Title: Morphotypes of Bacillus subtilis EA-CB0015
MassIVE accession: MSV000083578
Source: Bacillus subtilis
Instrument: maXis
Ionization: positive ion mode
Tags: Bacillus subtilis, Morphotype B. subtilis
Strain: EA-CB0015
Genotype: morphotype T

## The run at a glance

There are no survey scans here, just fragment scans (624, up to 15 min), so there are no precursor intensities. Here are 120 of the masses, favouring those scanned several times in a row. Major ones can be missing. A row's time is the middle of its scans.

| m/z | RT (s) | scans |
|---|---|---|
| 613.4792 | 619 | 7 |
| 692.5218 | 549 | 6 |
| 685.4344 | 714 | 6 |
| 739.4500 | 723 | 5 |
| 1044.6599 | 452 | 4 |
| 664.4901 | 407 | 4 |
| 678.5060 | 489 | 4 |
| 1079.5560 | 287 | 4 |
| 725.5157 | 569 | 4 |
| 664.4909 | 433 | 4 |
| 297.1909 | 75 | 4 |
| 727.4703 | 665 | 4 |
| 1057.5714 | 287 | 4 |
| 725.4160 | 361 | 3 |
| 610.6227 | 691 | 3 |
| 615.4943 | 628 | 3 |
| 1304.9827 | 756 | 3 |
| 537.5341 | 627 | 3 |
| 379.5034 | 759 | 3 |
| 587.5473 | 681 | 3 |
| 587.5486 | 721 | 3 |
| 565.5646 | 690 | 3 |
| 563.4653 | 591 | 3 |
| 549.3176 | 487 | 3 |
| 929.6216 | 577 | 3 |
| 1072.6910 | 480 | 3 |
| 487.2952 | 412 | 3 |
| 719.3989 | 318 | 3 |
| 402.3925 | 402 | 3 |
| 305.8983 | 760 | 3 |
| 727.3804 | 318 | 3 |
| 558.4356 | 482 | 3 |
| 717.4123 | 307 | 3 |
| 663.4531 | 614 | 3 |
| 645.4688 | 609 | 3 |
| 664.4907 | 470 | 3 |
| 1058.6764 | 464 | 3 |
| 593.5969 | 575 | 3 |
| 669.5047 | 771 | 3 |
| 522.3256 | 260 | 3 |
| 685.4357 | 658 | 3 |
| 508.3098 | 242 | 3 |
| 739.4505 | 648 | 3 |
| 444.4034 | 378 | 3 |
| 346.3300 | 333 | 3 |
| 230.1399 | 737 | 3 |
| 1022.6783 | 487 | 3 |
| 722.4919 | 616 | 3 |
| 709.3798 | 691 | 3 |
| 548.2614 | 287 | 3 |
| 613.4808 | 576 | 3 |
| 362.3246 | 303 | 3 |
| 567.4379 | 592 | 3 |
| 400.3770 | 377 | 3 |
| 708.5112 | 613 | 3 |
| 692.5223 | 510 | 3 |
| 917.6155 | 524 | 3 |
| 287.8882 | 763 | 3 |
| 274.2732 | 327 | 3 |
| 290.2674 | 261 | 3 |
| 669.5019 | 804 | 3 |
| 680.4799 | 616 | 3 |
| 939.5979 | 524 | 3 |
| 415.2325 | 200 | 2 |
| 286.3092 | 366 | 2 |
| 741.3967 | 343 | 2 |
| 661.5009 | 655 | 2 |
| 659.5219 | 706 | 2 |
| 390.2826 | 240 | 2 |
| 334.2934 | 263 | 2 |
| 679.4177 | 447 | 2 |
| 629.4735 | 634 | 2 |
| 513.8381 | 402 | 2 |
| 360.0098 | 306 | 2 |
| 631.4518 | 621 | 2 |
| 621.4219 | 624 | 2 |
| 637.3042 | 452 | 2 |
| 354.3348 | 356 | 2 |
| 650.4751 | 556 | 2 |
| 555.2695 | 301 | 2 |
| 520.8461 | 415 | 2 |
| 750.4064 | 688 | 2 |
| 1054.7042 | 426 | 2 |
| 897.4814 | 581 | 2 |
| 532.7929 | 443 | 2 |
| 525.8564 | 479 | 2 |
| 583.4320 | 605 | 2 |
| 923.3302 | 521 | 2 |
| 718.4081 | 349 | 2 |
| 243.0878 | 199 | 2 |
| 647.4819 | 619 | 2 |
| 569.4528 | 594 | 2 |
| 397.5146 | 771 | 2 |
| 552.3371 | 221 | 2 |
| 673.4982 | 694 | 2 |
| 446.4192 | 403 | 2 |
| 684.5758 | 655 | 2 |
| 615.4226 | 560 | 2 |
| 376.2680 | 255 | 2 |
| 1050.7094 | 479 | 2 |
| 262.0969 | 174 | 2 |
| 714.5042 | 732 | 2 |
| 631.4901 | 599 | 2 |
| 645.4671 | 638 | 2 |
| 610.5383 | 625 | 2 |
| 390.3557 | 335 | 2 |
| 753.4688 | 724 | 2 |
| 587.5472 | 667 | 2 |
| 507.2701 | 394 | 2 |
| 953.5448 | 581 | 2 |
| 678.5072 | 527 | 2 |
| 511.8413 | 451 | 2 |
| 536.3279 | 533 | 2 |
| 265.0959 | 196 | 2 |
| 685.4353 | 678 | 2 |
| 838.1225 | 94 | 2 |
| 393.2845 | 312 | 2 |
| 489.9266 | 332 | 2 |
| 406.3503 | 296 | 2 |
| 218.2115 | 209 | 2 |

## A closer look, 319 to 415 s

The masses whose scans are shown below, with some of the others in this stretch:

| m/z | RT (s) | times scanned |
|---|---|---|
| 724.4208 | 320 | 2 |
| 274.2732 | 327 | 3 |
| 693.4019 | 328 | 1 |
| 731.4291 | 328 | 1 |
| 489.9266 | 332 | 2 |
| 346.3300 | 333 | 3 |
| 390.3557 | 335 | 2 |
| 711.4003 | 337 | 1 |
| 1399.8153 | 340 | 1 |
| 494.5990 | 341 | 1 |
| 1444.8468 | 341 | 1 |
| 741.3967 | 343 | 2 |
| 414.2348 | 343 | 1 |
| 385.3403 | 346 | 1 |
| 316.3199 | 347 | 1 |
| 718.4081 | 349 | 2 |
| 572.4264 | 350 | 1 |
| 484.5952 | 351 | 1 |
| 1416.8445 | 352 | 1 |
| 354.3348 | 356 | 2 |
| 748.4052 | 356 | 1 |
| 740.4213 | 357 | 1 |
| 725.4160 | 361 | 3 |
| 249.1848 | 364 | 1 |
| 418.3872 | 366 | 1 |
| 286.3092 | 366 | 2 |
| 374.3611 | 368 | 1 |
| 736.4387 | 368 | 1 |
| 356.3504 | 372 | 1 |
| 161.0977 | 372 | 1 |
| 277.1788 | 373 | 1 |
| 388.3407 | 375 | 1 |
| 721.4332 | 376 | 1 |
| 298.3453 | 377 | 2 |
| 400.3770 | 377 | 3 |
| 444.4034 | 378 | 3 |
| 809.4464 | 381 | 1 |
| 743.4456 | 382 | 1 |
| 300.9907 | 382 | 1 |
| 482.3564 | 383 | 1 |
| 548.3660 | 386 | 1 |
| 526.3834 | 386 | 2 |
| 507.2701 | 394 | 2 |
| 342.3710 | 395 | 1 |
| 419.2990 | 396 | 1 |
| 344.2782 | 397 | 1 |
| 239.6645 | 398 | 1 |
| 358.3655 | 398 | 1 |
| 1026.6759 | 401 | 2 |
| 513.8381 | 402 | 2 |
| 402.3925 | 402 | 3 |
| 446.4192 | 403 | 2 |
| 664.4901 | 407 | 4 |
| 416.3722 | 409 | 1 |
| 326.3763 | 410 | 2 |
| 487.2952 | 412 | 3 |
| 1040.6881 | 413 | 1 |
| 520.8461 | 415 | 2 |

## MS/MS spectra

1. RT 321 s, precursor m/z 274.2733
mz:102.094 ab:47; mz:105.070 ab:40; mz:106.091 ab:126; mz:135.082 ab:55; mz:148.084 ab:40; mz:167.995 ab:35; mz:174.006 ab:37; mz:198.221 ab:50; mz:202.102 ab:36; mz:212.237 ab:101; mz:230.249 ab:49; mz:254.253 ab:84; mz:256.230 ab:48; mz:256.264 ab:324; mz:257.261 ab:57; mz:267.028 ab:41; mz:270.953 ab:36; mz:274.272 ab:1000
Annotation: C16H36NO2+; most likely C16H35NO2 as [M+H]+. No structure assigned.

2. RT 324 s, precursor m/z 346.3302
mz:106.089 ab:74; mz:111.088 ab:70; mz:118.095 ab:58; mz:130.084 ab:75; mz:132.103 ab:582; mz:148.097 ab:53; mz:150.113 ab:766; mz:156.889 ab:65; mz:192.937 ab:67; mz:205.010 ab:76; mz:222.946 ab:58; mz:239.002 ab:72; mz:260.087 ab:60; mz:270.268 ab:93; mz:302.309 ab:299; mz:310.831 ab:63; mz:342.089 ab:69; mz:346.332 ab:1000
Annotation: C20H44NO3+; most likely C20H44NO3 as [M]+. No structure assigned. Confidence 0.84. Likely class: Organonitrogen compounds. A better scan would help confirm this.
Annotated peaks:
- m/z 346.332 precursor
- m/z 302.309 C18H40NO2+ loss of C2H4O
- m/z 150.113 C6H16NO3+
- m/z 148.097 C6H14NO3+
- m/z 132.103 C6H14NO2+
Possible structures for C20H44NO3 [M]+ (probability):
- tris(2-hydroxyethyl)-tetradecylazanium, CCCCCCCCCCCCCC[N+](CCO)(CCO)CCO, p=0.45
- something else, p=0.55

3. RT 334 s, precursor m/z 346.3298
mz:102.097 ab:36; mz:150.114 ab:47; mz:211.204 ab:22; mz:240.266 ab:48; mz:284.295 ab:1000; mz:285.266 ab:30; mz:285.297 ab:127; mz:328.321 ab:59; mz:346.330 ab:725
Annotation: C20H44NO3+; most likely C20H44NO3 as [M]+. No structure assigned. Confidence 0.76. Likely class: Organonitrogen compounds. A better scan would help confirm this.
Annotated peaks:
- m/z 346.330 precursor
- m/z 328.321 C20H42NO2+ loss of H2O
- m/z 284.295 C18H38NO+ loss of C2H6O2
- m/z 150.114 C6H16NO3+
Possible structures for C20H44NO3 [M]+ (probability):
- tris(2-hydroxyethyl)-tetradecylazanium, CCCCCCCCCCCCCC[N+](CCO)(CCO)CCO, p=0.20
- something else, p=0.80

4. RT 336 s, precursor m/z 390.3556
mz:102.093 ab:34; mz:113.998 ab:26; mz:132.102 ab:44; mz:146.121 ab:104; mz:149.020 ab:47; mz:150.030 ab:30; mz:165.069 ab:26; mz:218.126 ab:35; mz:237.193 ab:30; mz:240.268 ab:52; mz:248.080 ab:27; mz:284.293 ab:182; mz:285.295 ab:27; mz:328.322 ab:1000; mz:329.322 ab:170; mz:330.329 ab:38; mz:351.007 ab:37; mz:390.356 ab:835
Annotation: Best ion formula, uncertain: C22H48NO4+. A better scan would help confirm this. Confidence 0.89.
Annotated peaks:
- m/z 390.356 precursor
- m/z 328.322 C20H42NO2+ loss of C2H6O2
- m/z 284.293 C18H38NO+
- m/z 240.268 C16H34N+
- m/z 132.102 C6H14NO2+
Possible structures for C22H47NO4 [M+H]+ (probability):
- CCCCCCCCCCCCCCN(CCO)CCOCCOCCO (in silico), p=0.10
- something else, p=0.90

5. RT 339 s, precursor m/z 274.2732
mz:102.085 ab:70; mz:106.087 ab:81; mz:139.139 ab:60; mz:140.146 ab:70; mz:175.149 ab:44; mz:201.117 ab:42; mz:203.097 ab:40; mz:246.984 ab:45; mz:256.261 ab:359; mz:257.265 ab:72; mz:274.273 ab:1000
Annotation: Best ion formula, uncertain: C16H36NO2+.

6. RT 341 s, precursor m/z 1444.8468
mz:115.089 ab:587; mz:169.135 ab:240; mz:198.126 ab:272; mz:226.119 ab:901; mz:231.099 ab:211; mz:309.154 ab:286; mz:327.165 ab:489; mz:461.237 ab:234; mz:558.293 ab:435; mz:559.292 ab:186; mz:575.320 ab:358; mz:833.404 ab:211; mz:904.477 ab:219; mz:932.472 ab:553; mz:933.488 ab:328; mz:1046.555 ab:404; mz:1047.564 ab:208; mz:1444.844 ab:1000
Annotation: C69H115N14O19+; most likely C69H114N14O19 as [M+H]+. No structure assigned. What was isolated is the M+1 isotope of that ion. Confidence 0.72.

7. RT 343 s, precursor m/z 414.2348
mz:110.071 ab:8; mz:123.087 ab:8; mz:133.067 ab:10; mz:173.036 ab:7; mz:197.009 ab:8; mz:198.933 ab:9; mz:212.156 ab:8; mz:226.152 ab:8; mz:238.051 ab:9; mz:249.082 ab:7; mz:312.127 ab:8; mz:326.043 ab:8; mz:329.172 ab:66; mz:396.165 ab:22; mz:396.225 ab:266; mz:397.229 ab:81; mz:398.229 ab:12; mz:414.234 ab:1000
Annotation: C21H33N3NaO4+; most likely C21H33N3O4 as [M+Na]+. No structure assigned. Confidence 0.91. Likely class: Benzene and substituted derivatives. This ion alone may not settle the call.
Annotated peaks:
- m/z 414.234 precursor
- m/z 396.225 C21H31N3NaO3+ loss of H2O
- m/z 329.172 C18H26NaO4+ loss of C3H7N3

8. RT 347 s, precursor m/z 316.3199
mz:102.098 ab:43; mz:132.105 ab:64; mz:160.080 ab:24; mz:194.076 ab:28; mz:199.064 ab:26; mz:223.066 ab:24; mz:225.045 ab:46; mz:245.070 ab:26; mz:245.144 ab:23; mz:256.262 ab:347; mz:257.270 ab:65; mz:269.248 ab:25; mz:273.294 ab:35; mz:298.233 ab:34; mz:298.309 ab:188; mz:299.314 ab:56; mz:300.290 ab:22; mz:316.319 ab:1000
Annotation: Composition C19H42NO2+; not identified further. Confidence 0.94.
Annotated peaks:
- m/z 316.319 precursor
- m/z 300.290 C18H38NO2+ loss of CH4
- m/z 298.309 C19H40NO+ loss of H2O
- m/z 256.262 C16H34NO+ loss of C3H8O

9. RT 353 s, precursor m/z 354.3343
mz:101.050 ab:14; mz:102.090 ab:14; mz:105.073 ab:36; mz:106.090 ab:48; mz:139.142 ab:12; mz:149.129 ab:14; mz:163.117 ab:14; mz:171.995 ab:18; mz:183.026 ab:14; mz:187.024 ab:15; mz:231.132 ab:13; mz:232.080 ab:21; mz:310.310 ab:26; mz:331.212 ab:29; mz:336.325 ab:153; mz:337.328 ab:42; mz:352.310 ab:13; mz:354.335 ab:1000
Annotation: Best ion formula, uncertain: C22H44NO2+. A better scan would help confirm this.

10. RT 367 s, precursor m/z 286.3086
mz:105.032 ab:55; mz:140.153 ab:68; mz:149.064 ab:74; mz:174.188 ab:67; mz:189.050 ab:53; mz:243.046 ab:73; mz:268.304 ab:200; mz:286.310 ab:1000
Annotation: Composition C18H40NO+; not identified further. A better scan would help confirm this.

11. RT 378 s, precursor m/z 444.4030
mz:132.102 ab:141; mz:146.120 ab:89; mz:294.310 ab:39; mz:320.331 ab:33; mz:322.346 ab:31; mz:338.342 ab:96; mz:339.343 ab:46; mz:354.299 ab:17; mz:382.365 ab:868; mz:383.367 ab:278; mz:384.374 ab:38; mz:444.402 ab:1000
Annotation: Best ion formula, uncertain: C26H54NO4+. A better scan would help confirm this.

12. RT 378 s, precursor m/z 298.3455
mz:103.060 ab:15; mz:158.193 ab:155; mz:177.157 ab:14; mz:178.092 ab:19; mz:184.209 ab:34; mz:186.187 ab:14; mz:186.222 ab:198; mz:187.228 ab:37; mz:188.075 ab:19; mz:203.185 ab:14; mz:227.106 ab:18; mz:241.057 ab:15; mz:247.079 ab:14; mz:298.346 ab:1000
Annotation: Best ion formula, uncertain: C20H44N+. A better scan would help confirm this.

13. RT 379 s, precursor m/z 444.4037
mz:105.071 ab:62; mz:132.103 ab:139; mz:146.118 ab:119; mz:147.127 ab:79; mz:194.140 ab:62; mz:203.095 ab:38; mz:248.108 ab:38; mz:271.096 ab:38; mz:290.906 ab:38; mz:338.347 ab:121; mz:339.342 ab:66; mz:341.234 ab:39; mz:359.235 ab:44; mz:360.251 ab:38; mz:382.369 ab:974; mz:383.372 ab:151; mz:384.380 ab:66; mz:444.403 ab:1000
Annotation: [M+H]+ of C26H53NO4; a weak lead is CCCCCCCCC=CCCCCCCCCN(CCOCCO)CCOCCO or something close to it. Confidence 0.62. Likely class: Organonitrogen compounds.
Annotated peaks:
- m/z 444.403 precursor
- m/z 382.369 C24H48NO2+ loss of C2H6O2
- m/z 194.140 C8H20NO4+
- m/z 146.118 C7H16NO2+
- m/z 132.103 C6H14NO2+
- m/z 105.071 C8H9+

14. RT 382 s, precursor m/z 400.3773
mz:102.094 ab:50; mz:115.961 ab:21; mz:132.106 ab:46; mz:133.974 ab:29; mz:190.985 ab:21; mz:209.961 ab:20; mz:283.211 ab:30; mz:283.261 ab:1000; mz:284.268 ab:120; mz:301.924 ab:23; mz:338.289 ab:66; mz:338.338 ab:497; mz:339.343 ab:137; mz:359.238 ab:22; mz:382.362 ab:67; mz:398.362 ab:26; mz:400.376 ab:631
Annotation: Composition C24H50NO3+; not identified further. A better scan would help confirm this.

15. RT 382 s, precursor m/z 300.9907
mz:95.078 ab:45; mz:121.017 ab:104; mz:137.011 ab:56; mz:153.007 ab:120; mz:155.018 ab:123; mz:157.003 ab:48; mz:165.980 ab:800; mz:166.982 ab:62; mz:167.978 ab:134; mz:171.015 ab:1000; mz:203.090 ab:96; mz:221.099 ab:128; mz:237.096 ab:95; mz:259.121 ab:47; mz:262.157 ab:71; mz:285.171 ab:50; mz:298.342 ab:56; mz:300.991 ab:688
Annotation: Composition C14H9N2S3+; not identified further. A better scan would help confirm this.

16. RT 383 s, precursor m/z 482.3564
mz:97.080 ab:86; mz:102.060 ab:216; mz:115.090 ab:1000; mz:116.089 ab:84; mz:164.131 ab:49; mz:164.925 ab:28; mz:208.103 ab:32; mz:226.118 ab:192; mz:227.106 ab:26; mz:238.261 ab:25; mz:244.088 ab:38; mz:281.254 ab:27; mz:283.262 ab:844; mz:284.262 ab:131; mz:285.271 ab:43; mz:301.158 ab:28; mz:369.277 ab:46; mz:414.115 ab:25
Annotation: Best ion formula, uncertain: C26H48N3O5+. A better scan would help confirm this. Much of the strong signal is not assigned to this ion.

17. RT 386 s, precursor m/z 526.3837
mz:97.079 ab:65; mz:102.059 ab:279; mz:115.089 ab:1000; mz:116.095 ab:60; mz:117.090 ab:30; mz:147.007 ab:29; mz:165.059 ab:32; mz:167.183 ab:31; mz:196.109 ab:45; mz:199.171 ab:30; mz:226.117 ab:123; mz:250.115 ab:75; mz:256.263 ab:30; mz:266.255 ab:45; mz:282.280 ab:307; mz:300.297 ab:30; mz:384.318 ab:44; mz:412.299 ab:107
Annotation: Best ion formula, uncertain: C28H52N3O6+. A better scan would help confirm this. Much of the strong signal is not assigned to this ion.

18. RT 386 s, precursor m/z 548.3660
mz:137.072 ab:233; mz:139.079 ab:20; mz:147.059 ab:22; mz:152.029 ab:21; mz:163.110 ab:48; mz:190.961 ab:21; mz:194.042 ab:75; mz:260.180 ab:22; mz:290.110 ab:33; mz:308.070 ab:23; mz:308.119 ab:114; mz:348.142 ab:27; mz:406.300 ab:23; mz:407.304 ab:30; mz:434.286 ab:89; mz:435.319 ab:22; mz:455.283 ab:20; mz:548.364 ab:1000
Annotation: Best ion formula, uncertain: C28H51N3NaO6+. This ion alone may not settle the call. Confidence 0.73.
Annotated peaks:
- m/z 548.364 precursor
- m/z 434.286 C23H41NNaO5+
- m/z 348.142 C16H23NNaO6+
- m/z 163.110 C9H16NaO+
- m/z 137.072 C7H9N2O+

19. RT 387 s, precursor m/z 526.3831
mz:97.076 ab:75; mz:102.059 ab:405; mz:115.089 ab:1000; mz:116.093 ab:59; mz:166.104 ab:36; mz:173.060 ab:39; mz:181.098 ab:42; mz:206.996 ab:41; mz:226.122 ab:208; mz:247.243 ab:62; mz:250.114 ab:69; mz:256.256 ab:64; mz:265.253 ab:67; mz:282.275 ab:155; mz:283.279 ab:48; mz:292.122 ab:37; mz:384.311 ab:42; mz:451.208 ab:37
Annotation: Best ion formula, uncertain: C28H52N3O6+. A better scan would help confirm this. Much of the strong signal is not assigned to this ion.

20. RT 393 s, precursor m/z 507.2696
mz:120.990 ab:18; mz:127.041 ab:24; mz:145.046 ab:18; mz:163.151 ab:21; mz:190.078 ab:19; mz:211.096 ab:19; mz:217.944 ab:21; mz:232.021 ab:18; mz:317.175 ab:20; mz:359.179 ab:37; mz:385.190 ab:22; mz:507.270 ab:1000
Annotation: Composition C29H40NaO6+; not identified further. This ion alone may not settle the call.

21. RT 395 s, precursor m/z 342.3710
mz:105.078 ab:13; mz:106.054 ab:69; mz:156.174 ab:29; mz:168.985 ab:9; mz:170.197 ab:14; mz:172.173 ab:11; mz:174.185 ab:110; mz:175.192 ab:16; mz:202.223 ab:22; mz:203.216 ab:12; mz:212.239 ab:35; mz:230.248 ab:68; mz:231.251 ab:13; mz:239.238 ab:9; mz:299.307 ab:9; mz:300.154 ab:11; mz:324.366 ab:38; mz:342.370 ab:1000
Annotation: Small ions: 174.185 C10H24NO+, 156.174 C10H22N+.

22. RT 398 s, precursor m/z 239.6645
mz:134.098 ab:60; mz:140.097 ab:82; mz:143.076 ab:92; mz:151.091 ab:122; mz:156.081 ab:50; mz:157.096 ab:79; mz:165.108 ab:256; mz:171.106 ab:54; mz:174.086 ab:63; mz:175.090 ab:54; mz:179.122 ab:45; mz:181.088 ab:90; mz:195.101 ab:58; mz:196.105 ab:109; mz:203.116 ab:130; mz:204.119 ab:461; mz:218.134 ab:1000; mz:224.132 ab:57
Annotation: No confident match or formula.

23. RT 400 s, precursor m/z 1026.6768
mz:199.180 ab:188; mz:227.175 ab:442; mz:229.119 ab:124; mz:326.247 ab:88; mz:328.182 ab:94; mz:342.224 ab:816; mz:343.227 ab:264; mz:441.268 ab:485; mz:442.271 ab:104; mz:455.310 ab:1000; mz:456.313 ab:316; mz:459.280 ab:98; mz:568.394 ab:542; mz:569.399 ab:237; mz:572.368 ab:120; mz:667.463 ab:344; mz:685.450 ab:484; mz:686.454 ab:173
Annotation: [M+H]+ of C51H91N7O14; a weak lead is CC(C)CCCCCCCC(O)CC(=O)NC(CCC(=O)O)C(=O)NC(CC(C)C)C(=O)NC(CC(C)C)C(=O)NC(C(=O)NC(CC(=O)O)C(=O)NC(CC(C)C)C(=O)NC(CC(C)C)C(=O)O)C(C)C or something close to it. Confidence 0.51. Likely class: Carboxylic acids and derivatives.
Annotated peaks:
- m/z 227.175 C12H23N2O2+
- m/z 199.180 C11H23N2O+
Possible structures for C51H91N7O14 [M+H]+ (probability):
- CC(C)CCCCCCCC(O)CC(=O)NC(CCC(=O)O)C(=O)NC(CC(C)C)C(=O)NC(CC(C)C)C(=O)NC(C(=O)NC(CC(=O)O)C(=O)NC(CC(C)C)C(=O)NC(CC(C)C)C(=O)O)C(C)C, p=0.31
- something else, p=0.69

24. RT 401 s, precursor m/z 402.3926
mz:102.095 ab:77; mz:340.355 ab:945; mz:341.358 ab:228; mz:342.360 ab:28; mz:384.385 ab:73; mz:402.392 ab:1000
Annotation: [M+H]+ of C24H51NO3; a weak lead is 2-[2-(2-hydroxyethoxy)ethyl-octadecylamino]ethanol, CCCCCCCCCCCCCCCCCCN(CCO)CCOCCO or something close to it. Confidence 0.70. Likely class: Organonitrogen compounds.
Annotated peaks:
- m/z 402.392 precursor
- m/z 384.385 C24H50NO2+ loss of H2O
- m/z 340.355 C22H46NO+ loss of C2H6O2

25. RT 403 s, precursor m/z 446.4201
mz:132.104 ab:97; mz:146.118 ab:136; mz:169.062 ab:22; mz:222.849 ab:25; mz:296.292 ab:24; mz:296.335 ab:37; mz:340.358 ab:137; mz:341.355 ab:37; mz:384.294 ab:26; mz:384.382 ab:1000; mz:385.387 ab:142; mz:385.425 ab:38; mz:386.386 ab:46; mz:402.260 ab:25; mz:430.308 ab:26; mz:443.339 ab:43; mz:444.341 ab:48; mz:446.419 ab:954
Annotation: Candidate ion formulas, none certain: C26H56NO4+ 0.14.

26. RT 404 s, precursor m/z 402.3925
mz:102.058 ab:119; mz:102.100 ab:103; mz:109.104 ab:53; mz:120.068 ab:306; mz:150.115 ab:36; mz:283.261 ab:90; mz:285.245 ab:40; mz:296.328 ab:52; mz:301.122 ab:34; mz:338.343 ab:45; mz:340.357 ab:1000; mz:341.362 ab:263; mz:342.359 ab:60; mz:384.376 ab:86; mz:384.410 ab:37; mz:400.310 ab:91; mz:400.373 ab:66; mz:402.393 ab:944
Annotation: Best ion formula, uncertain: C24H52NO3+. Confidence 0.58.
Annotated peaks:
- m/z 402.393 precursor
- m/z 340.357 C22H46NO+ loss of C2H6O2
- m/z 338.343 C22H44NO+

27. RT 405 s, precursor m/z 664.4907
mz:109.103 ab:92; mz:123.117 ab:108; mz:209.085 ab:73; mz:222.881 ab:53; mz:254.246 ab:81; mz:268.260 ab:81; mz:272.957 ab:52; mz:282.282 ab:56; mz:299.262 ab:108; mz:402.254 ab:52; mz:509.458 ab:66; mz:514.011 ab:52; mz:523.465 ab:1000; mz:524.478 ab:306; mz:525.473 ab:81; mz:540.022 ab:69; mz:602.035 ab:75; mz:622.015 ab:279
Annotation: C35H71NO8P+; most likely C35H70NO8P as [M+H]+. No structure assigned. Confidence 0.96. Likely class: Glycerophospholipids.
Annotated peaks:
- m/z 509.458 C32H61O4+
- m/z 282.282 C18H36NO+
- m/z 123.117 C9H15+

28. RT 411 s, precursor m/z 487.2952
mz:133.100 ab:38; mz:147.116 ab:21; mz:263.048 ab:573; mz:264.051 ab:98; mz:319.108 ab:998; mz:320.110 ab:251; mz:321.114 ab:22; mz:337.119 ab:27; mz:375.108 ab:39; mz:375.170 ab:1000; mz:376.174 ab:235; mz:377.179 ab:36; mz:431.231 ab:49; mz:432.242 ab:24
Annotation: [M+H]+ of C29H43O4P; best candidate, uncertain: CC(C)(C)c1cc2c(c(C(C)(C)C)c1)OP(=O)(O)Oc1c(cc(C(C)(C)C)cc1C(C)(C)C)C2. Confidence 0.58. Likely class: Organic phosphoric acids and derivatives.
Annotated peaks:
- m/z 375.170 C21H28O4P+
- m/z 319.108 C17H20O4P+
Possible structures for C29H43O4P [M+H]+ (probability):
- CC(C)(C)c1cc2c(c(C(C)(C)C)c1)OP(=O)(O)Oc1c(cc(C(C)(C)C)cc1C(C)(C)C)C2, p=0.58
- something else, p=0.42

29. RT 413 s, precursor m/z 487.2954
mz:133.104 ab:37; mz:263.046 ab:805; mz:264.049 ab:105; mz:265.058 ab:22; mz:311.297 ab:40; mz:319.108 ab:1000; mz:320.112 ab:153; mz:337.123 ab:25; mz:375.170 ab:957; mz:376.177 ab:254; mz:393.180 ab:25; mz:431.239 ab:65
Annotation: [M+H]+ of C29H43O4P; best candidate, uncertain: CC(C)(C)c1cc2c(c(C(C)(C)C)c1)OP(=O)(O)Oc1c(cc(C(C)(C)C)cc1C(C)(C)C)C2. Confidence 0.52. Likely class: Organic phosphoric acids and derivatives.
Annotated peaks:
- m/z 431.239 C25H36O4P+ loss of C4H8
- m/z 375.170 C21H28O4P+
- m/z 319.108 C17H20O4P+
- m/z 263.046 C13H12O4P+
Possible structures for C29H43O4P [M+H]+ (probability):
- CC(C)(C)c1cc2c(c(C(C)(C)C)c1)OP(=O)(O)Oc1c(cc(C(C)(C)C)cc1C(C)(C)C)C2, p=0.52
- CC(C)(C)c1ccc2c(C(C)(C)C)c1Cc1c(C(C)(C)C)ccc(c1C(C)(C)C)OP(=O)(O)O2, p=0.04
- COP1(=O)Oc2c(cc(C(C)(C)C)cc2C(C)(C)C)-c2cc(C(C)(C)C)cc(C(C)(C)C)c2O1, p=0.04
- CC(C)(C)c1cc2c(c(C(C)(C)C)c1)Cc1c(cc(C(C)(C)C)cc1C(C)(C)C)OP(=O)(O)O2, p=0.04
- something else, p=0.36

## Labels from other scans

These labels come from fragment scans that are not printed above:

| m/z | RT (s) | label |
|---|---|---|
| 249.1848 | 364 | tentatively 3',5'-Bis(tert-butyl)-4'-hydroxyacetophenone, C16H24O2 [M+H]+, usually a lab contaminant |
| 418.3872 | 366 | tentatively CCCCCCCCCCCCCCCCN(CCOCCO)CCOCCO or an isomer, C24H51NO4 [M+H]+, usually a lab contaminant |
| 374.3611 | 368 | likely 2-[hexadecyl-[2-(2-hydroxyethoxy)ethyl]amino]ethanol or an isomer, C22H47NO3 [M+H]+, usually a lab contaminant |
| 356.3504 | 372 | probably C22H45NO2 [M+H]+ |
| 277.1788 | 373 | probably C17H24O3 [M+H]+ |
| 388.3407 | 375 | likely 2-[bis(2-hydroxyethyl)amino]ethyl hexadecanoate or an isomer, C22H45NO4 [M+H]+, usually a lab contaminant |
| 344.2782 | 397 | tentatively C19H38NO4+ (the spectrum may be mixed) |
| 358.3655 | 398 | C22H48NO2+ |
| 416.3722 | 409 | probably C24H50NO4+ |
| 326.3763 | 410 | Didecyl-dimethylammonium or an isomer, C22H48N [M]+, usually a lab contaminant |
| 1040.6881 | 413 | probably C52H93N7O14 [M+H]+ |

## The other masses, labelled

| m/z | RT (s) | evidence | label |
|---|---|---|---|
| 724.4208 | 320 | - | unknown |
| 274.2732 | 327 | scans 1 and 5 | probably C16H35NO2 [M+H]+ |
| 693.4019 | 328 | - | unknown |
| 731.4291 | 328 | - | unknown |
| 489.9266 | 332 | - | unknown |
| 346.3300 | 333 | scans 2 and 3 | probably C20H44NO3 [M]+ |
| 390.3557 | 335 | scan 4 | tentatively C22H48NO4+ |
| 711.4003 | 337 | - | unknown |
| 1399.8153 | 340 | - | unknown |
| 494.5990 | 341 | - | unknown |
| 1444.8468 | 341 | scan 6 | perhaps an isotope peak of C69H115N14O19+ |
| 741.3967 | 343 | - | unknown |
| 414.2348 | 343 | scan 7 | probably C21H33N3O4 [M+Na]+ |
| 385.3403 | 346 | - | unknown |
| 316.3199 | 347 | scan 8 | C19H42NO2+ |
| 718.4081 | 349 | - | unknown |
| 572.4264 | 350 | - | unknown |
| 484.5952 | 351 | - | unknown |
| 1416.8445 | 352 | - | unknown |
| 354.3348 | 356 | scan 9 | tentatively C22H44NO2+ |
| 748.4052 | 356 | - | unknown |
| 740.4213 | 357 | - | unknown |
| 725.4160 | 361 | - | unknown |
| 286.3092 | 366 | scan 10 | probably C18H40NO+ |
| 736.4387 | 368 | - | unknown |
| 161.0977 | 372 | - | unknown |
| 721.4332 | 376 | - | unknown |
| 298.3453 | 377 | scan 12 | tentatively C20H44N+ |
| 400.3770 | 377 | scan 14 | probably C24H50NO3+ |
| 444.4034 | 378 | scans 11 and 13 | tentatively CCCCCCCCC=CCCCCCCCCN(CCOCCO)CCOCCO or an isomer, C26H53NO4 [M+H]+, usually a lab contaminant |
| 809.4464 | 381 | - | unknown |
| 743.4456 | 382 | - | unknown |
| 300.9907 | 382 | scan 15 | probably C14H9N2S3+ |
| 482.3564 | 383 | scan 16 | tentatively C26H48N3O5+ (the spectrum may be mixed) |
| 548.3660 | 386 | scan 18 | tentatively C28H51N3NaO6+ |
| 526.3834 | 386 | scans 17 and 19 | tentatively C28H52N3O6+ (the spectrum may be mixed) |
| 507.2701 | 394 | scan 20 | probably C29H40NaO6+ |
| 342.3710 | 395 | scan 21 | unknown |
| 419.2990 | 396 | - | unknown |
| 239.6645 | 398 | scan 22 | unknown |
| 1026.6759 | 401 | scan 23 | tentatively CC(C)CCCCCCCC(O)CC(=O)NC(CCC(=O)O)C(=O)NC(CC(C)C)C(=O)NC(CC(C)C)C(=O)NC(C(=O)NC(CC(=O)O)C(=O)NC(CC(C)C)C(=O)NC(CC(C)C)C(=O)O)C(C)C or an isomer, C51H91N7O14 [M+H]+ |
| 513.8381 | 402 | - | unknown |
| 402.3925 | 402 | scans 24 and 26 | tentatively 2-[2-(2-hydroxyethoxy)ethyl-octadecylamino]ethanol or an isomer, C24H51NO3 [M+H]+, usually a lab contaminant |
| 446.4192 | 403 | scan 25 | unknown |
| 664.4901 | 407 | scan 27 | probably C35H70NO8P [M+H]+ |
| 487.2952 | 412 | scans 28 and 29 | tentatively CC(C)(C)c1cc2c(c(C(C)(C)C)c1)OP(=O)(O)Oc1c(cc(C(C)(C)C)cc1C(C)(C)C)C2, C29H43O4P [M+H]+, usually a lab contaminant |
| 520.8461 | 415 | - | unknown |